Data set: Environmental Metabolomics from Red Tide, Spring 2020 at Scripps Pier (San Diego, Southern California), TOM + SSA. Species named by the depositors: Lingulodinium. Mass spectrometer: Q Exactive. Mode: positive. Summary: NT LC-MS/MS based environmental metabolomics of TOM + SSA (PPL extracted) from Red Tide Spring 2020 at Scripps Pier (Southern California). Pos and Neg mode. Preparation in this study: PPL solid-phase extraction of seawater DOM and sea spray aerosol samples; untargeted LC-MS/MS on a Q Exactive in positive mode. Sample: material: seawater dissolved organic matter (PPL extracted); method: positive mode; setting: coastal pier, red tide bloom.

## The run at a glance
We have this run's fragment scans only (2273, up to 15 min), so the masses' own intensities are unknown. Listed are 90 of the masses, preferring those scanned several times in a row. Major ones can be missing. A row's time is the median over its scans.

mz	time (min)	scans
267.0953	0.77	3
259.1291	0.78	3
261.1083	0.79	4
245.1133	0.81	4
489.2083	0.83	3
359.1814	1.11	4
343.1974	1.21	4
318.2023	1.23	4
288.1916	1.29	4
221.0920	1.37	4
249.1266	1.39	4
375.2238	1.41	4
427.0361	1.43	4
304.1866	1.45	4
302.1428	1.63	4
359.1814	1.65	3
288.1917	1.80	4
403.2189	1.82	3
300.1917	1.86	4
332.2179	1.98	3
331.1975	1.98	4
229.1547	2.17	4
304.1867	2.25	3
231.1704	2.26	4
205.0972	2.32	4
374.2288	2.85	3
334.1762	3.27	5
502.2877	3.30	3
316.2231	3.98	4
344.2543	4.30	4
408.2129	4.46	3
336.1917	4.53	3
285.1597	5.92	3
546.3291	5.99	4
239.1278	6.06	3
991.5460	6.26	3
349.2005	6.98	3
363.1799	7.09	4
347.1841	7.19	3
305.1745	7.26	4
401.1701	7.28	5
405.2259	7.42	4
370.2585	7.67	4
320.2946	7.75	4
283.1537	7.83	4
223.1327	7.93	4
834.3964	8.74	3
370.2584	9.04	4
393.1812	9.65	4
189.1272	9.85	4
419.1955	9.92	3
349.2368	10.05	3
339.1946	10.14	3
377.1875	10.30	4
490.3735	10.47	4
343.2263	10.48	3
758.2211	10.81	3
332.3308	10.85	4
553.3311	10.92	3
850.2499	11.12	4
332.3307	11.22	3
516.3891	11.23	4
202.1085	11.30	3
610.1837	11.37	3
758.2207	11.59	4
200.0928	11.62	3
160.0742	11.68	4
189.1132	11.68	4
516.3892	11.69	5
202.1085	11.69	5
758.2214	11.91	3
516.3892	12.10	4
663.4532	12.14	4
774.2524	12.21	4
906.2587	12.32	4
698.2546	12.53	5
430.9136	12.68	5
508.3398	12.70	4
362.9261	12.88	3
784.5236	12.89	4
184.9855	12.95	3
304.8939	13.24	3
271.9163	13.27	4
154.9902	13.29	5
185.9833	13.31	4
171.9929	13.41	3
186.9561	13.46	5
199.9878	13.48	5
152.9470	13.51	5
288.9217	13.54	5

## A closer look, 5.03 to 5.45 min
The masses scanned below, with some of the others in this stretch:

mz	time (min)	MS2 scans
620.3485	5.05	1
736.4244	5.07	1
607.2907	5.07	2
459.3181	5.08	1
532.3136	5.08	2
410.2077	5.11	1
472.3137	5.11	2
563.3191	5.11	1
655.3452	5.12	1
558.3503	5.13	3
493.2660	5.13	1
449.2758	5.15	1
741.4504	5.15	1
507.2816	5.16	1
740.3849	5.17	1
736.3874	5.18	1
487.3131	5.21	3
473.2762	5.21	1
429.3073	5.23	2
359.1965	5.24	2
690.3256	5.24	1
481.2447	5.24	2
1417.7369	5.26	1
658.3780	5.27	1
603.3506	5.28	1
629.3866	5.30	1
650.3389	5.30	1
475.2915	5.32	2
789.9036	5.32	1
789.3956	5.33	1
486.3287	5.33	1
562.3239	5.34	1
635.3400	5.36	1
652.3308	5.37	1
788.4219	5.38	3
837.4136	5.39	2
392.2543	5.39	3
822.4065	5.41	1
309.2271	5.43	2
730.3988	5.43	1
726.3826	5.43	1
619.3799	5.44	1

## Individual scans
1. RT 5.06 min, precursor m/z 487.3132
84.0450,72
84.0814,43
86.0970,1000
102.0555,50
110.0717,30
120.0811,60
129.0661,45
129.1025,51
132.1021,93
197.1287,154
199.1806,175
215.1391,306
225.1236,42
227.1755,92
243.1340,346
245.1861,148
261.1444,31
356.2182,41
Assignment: Ion C23H43N4O7+, likely [M+H]+ of C23H42N4O7; structure open.
Assigned peaks: 356.2182: C17H30N3O5+ loss of C6H13NO2 | 245.1861: C12H25N2O3+ | 243.1340: C11H19N2O4+ | 227.1755: C12H23N2O2+ | 225.1236: C11H17N2O3+ | 215.1391: C10H19N2O3+ | 199.1806: C11H23N2O+ | 197.1287: C10H17N2O2+ | 132.1021: C6H14NO2+ | 129.0661: C5H9N2O2+ | 102.0555: C4H8NO2+ | 86.0970: C5H12N+ | 84.0814: C5H10N+ | 84.0450: C4H6NO+

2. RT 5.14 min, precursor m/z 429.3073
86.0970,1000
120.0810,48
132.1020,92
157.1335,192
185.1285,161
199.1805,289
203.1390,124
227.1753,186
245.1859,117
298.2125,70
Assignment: Ion C21H41N4O5+, likely [M+H]+ of C21H40N4O5; structure open. Class: Polypeptides.
Assigned peaks: 298.2125: C15H28N3O3+ loss of C6H13NO2 | 245.1859: C12H25N2O3+ loss of C9H16N2O2 | 227.1753: C12H23N2O2+ | 203.1390: C9H19N2O3+ | 199.1805: C11H23N2O+ | 185.1285: C9H17N2O2+ | 157.1335: C8H17N2O+ | 132.1020: C6H14NO2+ | 86.0970: C5H12N+

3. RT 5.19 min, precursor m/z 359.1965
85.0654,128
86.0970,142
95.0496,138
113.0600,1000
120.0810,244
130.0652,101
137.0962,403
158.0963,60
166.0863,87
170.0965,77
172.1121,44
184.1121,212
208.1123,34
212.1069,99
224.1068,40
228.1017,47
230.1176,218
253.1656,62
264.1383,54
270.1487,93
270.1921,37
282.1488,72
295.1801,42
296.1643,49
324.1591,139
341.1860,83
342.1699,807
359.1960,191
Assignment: Ion formula C20H27N2O4+; adduct and structure open.
Assigned peaks: 359.1960: C20H27N2O4+ precursor | 342.1699: C20H24NO4+ loss of NH3 | 341.1860: C20H25N2O3+ loss of H2O | 324.1591: C20H22NO3+ loss of H2O + NH3 | 296.1643: C19H22NO2+ loss of CH5NO2 | 295.1801: C19H23N2O+ loss of CH2O2 + H2O | 282.1488: C18H20NO2+ loss of C2H7NO2 | 270.1487: C17H20NO2+ loss of C3H7NO2 | 264.1383: C18H18NO+ | 230.1176: C14H16NO2+ loss of C6H11NO2 | 228.1017: C14H14NO2+ loss of C6H13NO2 | 224.1068: C15H14NO+ loss of C5H13NO3 | 212.1069: C14H14NO+ loss of C6H13NO3 | 184.1121: C13H14N+ loss of C7H13NO4 | 172.1121: C12H14N+ loss of C8H13NO4 | 170.0965: C12H12N+ loss of C8H15NO4 | 166.0863: C9H12NO2+ loss of C11H15NO2 | 158.0963: C11H12N+ | 137.0962: C9H13O+ | 130.0652: C9H8N+ | 113.0600: C6H9O2+ | 95.0496: C6H7O+ | 86.0970: C5H12N+ | 85.0654: C5H9O+

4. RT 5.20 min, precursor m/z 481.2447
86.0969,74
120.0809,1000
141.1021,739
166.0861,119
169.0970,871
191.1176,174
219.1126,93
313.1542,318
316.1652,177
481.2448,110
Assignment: Ion C26H33N4O5+, likely [M+H]+ of C26H32N4O5; structure open. Class: Polypeptides.
Assigned peaks: 481.2448: C26H33N4O5+ precursor | 316.1652: C17H22N3O3+ loss of C9H11NO2 | 313.1542: C18H21N2O3+ loss of C8H12N2O2 | 219.1126: C12H15N2O2+ | 191.1176: C11H15N2O+ | 169.0970: C8H13N2O2+ | 166.0861: C9H12NO2+ | 141.1021: C7H13N2O+ | 86.0969: C5H12N+
Ranked candidates for C26H32N4O5 [M+H]+: 22% CC(NC(=O)C1CCCN1)C(=O)NC(Cc1ccccc1)C(=O)NC(Cc1ccccc1)C(=O)O (in silico) | 78% something else

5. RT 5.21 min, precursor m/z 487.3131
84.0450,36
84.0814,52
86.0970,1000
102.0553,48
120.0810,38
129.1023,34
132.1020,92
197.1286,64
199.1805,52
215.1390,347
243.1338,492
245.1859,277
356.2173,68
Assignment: Ion C23H43N4O7+, likely [M+H]+ of C23H42N4O7; structure open.
Assigned peaks: 245.1859: C12H25N2O3+ | 243.1338: C11H19N2O4+ | 215.1390: C10H19N2O3+ | 199.1805: C11H23N2O+ | 197.1286: C10H17N2O2+ | 132.1020: C6H14NO2+ | 102.0553: C4H8NO2+ | 86.0970: C5H12N+ | 84.0814: C5H10N+

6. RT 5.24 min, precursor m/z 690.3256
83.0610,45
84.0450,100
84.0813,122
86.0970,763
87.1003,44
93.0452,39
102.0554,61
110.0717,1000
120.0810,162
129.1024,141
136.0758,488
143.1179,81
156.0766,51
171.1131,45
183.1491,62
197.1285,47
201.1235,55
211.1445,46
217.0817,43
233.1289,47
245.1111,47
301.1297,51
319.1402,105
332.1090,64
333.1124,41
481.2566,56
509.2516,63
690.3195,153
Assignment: Ranked ion formulas (unconfirmed): C31H52N3O12S+ 0.18. Low-mass fragments fit 156.0766 C6H10N3O2+, 143.1179 C7H15N2O+, 136.0758 C8H10NO+, 110.0717 C5H8N3+, 102.0554 C4H8NO2+, 86.0970 C5H12N+, 84.0813 C5H10N+, 84.0450 C4H6NO+.

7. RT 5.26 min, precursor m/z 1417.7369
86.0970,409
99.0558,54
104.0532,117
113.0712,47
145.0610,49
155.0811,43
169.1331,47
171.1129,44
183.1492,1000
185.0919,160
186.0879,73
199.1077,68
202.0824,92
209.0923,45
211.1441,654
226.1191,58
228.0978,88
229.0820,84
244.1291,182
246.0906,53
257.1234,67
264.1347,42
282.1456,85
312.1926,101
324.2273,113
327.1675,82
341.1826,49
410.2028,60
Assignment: Low-mass fragments fit 99.0558 C4H7N2O+, 86.0970 C5H12N+.

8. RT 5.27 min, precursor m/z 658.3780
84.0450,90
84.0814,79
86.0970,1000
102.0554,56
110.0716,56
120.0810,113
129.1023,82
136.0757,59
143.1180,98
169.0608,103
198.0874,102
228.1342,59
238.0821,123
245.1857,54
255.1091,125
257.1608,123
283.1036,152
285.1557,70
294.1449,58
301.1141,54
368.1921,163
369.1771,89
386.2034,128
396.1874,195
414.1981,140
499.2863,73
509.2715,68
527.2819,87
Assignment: Low-mass fragments fit 169.0608 C7H9N2O3+, 143.1180 C7H15N2O+, 136.0757 C8H10NO+, 110.0716 C5H8N3+, 102.0554 C4H8NO2+, 86.0970 C5H12N+, 84.0814 C5H10N+, 84.0450 C4H6NO+.

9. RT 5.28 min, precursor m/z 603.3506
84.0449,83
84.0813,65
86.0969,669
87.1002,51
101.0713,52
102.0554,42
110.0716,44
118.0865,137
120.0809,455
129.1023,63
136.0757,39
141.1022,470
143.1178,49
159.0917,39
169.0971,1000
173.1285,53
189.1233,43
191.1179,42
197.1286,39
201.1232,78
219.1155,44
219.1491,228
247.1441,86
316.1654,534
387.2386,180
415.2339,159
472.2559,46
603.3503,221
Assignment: Low-mass fragments fit 173.1285 C8H17N2O2+, 169.0971 C8H13N2O2+, 141.1022 C7H13N2O+, 118.0865 C5H12NO2+, 101.0713 C4H9N2O+, 86.0969 C5H12N+, 84.0813 C5H10N+, 84.0449 C4H6NO+.

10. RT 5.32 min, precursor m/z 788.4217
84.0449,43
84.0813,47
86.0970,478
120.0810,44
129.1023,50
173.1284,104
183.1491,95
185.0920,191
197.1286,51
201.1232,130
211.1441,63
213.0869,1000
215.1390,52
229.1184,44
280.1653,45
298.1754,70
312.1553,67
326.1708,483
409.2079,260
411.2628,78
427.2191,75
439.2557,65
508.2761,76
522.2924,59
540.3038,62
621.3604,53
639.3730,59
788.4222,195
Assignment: Low-mass fragments fit 173.1284 C8H17N2O2+, 86.0970 C5H12N+.

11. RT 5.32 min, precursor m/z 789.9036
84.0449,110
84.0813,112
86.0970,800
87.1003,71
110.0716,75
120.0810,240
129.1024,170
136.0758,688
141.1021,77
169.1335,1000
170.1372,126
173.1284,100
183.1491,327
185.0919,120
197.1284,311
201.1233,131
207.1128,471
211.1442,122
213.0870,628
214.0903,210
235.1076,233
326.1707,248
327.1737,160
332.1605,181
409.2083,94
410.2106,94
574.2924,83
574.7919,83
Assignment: Low-mass fragments fit 173.1284 C8H17N2O2+, 169.1335 C9H17N2O+, 136.0758 C8H10NO+, 110.0716 C5H8N3+, 86.0970 C5H12N+, 84.0813 C5H10N+, 84.0449 C4H6NO+.

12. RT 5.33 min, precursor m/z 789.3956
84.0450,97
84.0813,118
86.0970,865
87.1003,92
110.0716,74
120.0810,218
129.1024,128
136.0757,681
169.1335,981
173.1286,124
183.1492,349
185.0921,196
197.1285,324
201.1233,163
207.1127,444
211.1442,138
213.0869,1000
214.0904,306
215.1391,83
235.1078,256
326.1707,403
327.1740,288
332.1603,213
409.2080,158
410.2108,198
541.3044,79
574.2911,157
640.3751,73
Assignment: Low-mass fragments fit 173.1286 C8H17N2O2+, 169.1335 C9H17N2O+, 136.0757 C8H10NO+, 110.0716 C5H8N3+, 86.0970 C5H12N+, 84.0813 C5H10N+, 84.0450 C4H6NO+.

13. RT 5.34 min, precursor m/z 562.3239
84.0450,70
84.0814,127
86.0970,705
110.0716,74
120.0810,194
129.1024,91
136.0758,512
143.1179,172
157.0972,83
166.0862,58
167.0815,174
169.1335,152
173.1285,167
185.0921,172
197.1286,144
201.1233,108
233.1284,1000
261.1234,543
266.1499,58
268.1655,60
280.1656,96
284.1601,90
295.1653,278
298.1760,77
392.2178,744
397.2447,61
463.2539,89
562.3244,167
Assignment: Low-mass fragments fit 173.1285 C8H17N2O2+, 169.1335 C9H17N2O+, 167.0815 C8H11N2O2+, 157.0972 C7H13N2O2+, 143.1179 C7H15N2O+, 136.0758 C8H10NO+, 110.0716 C5H8N3+, 86.0970 C5H12N+, 84.0814 C5H10N+, 84.0450 C4H6NO+.

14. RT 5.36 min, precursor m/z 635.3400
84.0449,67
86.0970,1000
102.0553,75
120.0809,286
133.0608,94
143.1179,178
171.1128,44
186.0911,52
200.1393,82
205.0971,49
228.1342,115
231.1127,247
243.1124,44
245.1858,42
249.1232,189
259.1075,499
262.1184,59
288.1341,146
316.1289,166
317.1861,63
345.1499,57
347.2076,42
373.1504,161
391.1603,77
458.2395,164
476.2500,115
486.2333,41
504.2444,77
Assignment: Ion C30H47N6O9+, likely [M+H]+ of C30H46N6O9; structure open.
Assigned peaks: 476.2500: C23H34N5O6+ loss of C7H13NO3 | 345.1499: C23H21O3+ | 317.1861: C18H25N2O3+ | 316.1289: C16H18N3O4+ | 288.1341: C15H18N3O3+ | 262.1184: C13H16N3O3+ | 259.1075: C14H15N2O3+ | 249.1232: C13H17N2O3+ | 245.1858: C12H25N2O3+ | 243.1124: C14H15N2O2+ | 231.1127: C13H15N2O2+ | 228.1342: C10H18N3O3+ | 205.0971: C11H13N2O2+ | 200.1393: C9H18N3O2+ | 186.0911: C12H12NO+ | 171.1128: C8H15N2O2+ | 143.1179: C7H15N2O+ | 133.0608: C4H9N2O3+ | 102.0553: C4H8NO2+ | 86.0970: C5H12N+ | 84.0449: C4H6NO+

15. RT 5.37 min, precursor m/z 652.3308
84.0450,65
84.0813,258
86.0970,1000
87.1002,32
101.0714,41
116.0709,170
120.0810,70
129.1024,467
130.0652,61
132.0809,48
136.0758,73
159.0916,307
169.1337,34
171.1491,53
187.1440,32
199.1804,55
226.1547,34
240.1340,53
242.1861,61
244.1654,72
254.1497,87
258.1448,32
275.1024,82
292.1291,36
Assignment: Low-mass fragments fit 159.0916 C10H11N2+, 136.0758 C8H10NO+, 130.0652 C9H8N+, 116.0709 C5H10NO2+, 86.0970 C5H12N+, 84.0813 C5H10N+, 84.0450 C4H6NO+.

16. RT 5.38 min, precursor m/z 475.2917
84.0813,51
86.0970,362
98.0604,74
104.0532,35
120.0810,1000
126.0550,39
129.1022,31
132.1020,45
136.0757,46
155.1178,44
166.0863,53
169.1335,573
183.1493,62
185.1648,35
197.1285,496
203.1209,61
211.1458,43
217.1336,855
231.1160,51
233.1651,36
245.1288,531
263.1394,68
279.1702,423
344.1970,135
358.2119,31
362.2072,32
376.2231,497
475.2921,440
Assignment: Ion C25H39N4O5+, likely [M+H]+ of C25H38N4O5; structure open. Class: Polypeptides.
Assigned peaks: 475.2921: C25H39N4O5+ precursor | 376.2231: C20H30N3O4+ loss of C5H9NO | 344.1970: C19H26N3O3+ loss of C6H13NO2 | 279.1702: C15H23N2O3+ loss of C10H16N2O2 | 263.1394: C14H19N2O3+ | 245.1288: C14H17N2O2+ | 217.1336: C13H17N2O+ | 197.1285: C10H17N2O2+ | 183.1493: C10H19N2O+ | 169.1335: C9H17N2O+ | 166.0863: C9H12NO2+ | 155.1178: C8H15N2O+ | 136.0757: C8H10NO+ | 132.1020: C6H14NO2+ | 98.0604: C5H8NO+ | 86.0970: C5H12N+ | 84.0813: C5H10N+

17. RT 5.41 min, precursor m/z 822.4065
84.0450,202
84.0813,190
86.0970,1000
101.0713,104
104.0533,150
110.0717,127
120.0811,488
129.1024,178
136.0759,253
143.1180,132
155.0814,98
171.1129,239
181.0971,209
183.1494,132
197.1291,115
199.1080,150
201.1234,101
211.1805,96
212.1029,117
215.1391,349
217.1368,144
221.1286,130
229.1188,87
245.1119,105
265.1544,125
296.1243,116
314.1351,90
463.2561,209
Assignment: Low-mass fragments fit 171.1129 C8H15N2O2+, 155.0814 C7H11N2O2+, 143.1180 C7H15N2O+, 136.0759 C8H10NO+, 110.0717 C5H8N3+, 101.0713 C4H9N2O+, 86.0970 C5H12N+, 84.0813 C5H10N+, 84.0450 C4H6NO+.

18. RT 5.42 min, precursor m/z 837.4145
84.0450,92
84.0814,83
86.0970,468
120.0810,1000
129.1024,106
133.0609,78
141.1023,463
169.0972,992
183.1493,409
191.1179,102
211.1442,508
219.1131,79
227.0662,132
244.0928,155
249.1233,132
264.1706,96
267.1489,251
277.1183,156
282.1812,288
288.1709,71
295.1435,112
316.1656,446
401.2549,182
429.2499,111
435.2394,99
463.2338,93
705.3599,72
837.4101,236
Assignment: Ion C41H57N8O11+, likely [M+H]+ of C41H56N8O11; structure open.
Assigned peaks: 837.4101: C41H57N8O11+ precursor | 316.1656: C17H22N3O3+ | 295.1435: C16H17N5O+• | 288.1709: C16H22N3O2+ | 282.1812: C14H24N3O3+ | 277.1183: C14H17N2O4+ | 267.1489: C17H19N2O+ | 264.1706: C14H22N3O2+ | 249.1233: C13H17N2O3+ | 244.0928: C9H14N3O5+ | 227.0662: C9H11N2O5+ | 219.1131: C12H15N2O2+ | 211.1442: C11H19N2O2+ | 191.1179: C11H15N2O+ | 183.1493: C10H19N2O+ | 169.0972: C8H13N2O2+ | 141.1023: C7H13N2O+ | 133.0609: C4H9N2O3+ | 86.0970: C5H12N+ | 84.0814: C5H10N+ | 84.0450: C4H6NO+

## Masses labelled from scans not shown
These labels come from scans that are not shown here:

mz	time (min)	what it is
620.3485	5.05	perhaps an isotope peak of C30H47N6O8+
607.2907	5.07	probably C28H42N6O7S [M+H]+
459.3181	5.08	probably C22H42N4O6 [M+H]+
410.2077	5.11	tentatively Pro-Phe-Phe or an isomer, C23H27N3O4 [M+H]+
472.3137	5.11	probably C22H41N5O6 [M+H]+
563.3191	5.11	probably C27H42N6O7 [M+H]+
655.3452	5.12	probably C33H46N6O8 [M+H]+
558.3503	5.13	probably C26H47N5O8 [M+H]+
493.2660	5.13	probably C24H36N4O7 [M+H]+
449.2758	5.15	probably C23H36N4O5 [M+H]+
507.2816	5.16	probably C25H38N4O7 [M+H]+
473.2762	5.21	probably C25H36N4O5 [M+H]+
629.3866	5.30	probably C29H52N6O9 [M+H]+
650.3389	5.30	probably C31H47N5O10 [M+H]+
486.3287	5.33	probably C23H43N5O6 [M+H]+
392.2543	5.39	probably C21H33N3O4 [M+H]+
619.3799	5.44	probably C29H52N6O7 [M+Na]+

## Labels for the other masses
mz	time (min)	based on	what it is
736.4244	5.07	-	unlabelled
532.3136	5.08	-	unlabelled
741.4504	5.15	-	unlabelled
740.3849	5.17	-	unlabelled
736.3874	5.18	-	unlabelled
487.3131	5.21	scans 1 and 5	probably C23H42N4O7 [M+H]+
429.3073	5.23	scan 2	probably C21H40N4O5 [M+H]+
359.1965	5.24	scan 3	C20H27N2O4+
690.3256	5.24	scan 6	unlabelled
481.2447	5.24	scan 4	probably C26H32N4O5 [M+H]+
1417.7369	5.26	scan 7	unlabelled
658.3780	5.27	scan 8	unlabelled
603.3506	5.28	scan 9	unlabelled
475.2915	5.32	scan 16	probably C25H38N4O5 [M+H]+
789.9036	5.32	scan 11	unlabelled
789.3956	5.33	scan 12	unlabelled
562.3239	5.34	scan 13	unlabelled
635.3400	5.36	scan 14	probably C30H46N6O9 [M+H]+
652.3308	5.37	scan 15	unlabelled
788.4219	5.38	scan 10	unlabelled
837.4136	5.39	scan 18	probably C41H56N8O11 [M+H]+
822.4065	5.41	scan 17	unlabelled
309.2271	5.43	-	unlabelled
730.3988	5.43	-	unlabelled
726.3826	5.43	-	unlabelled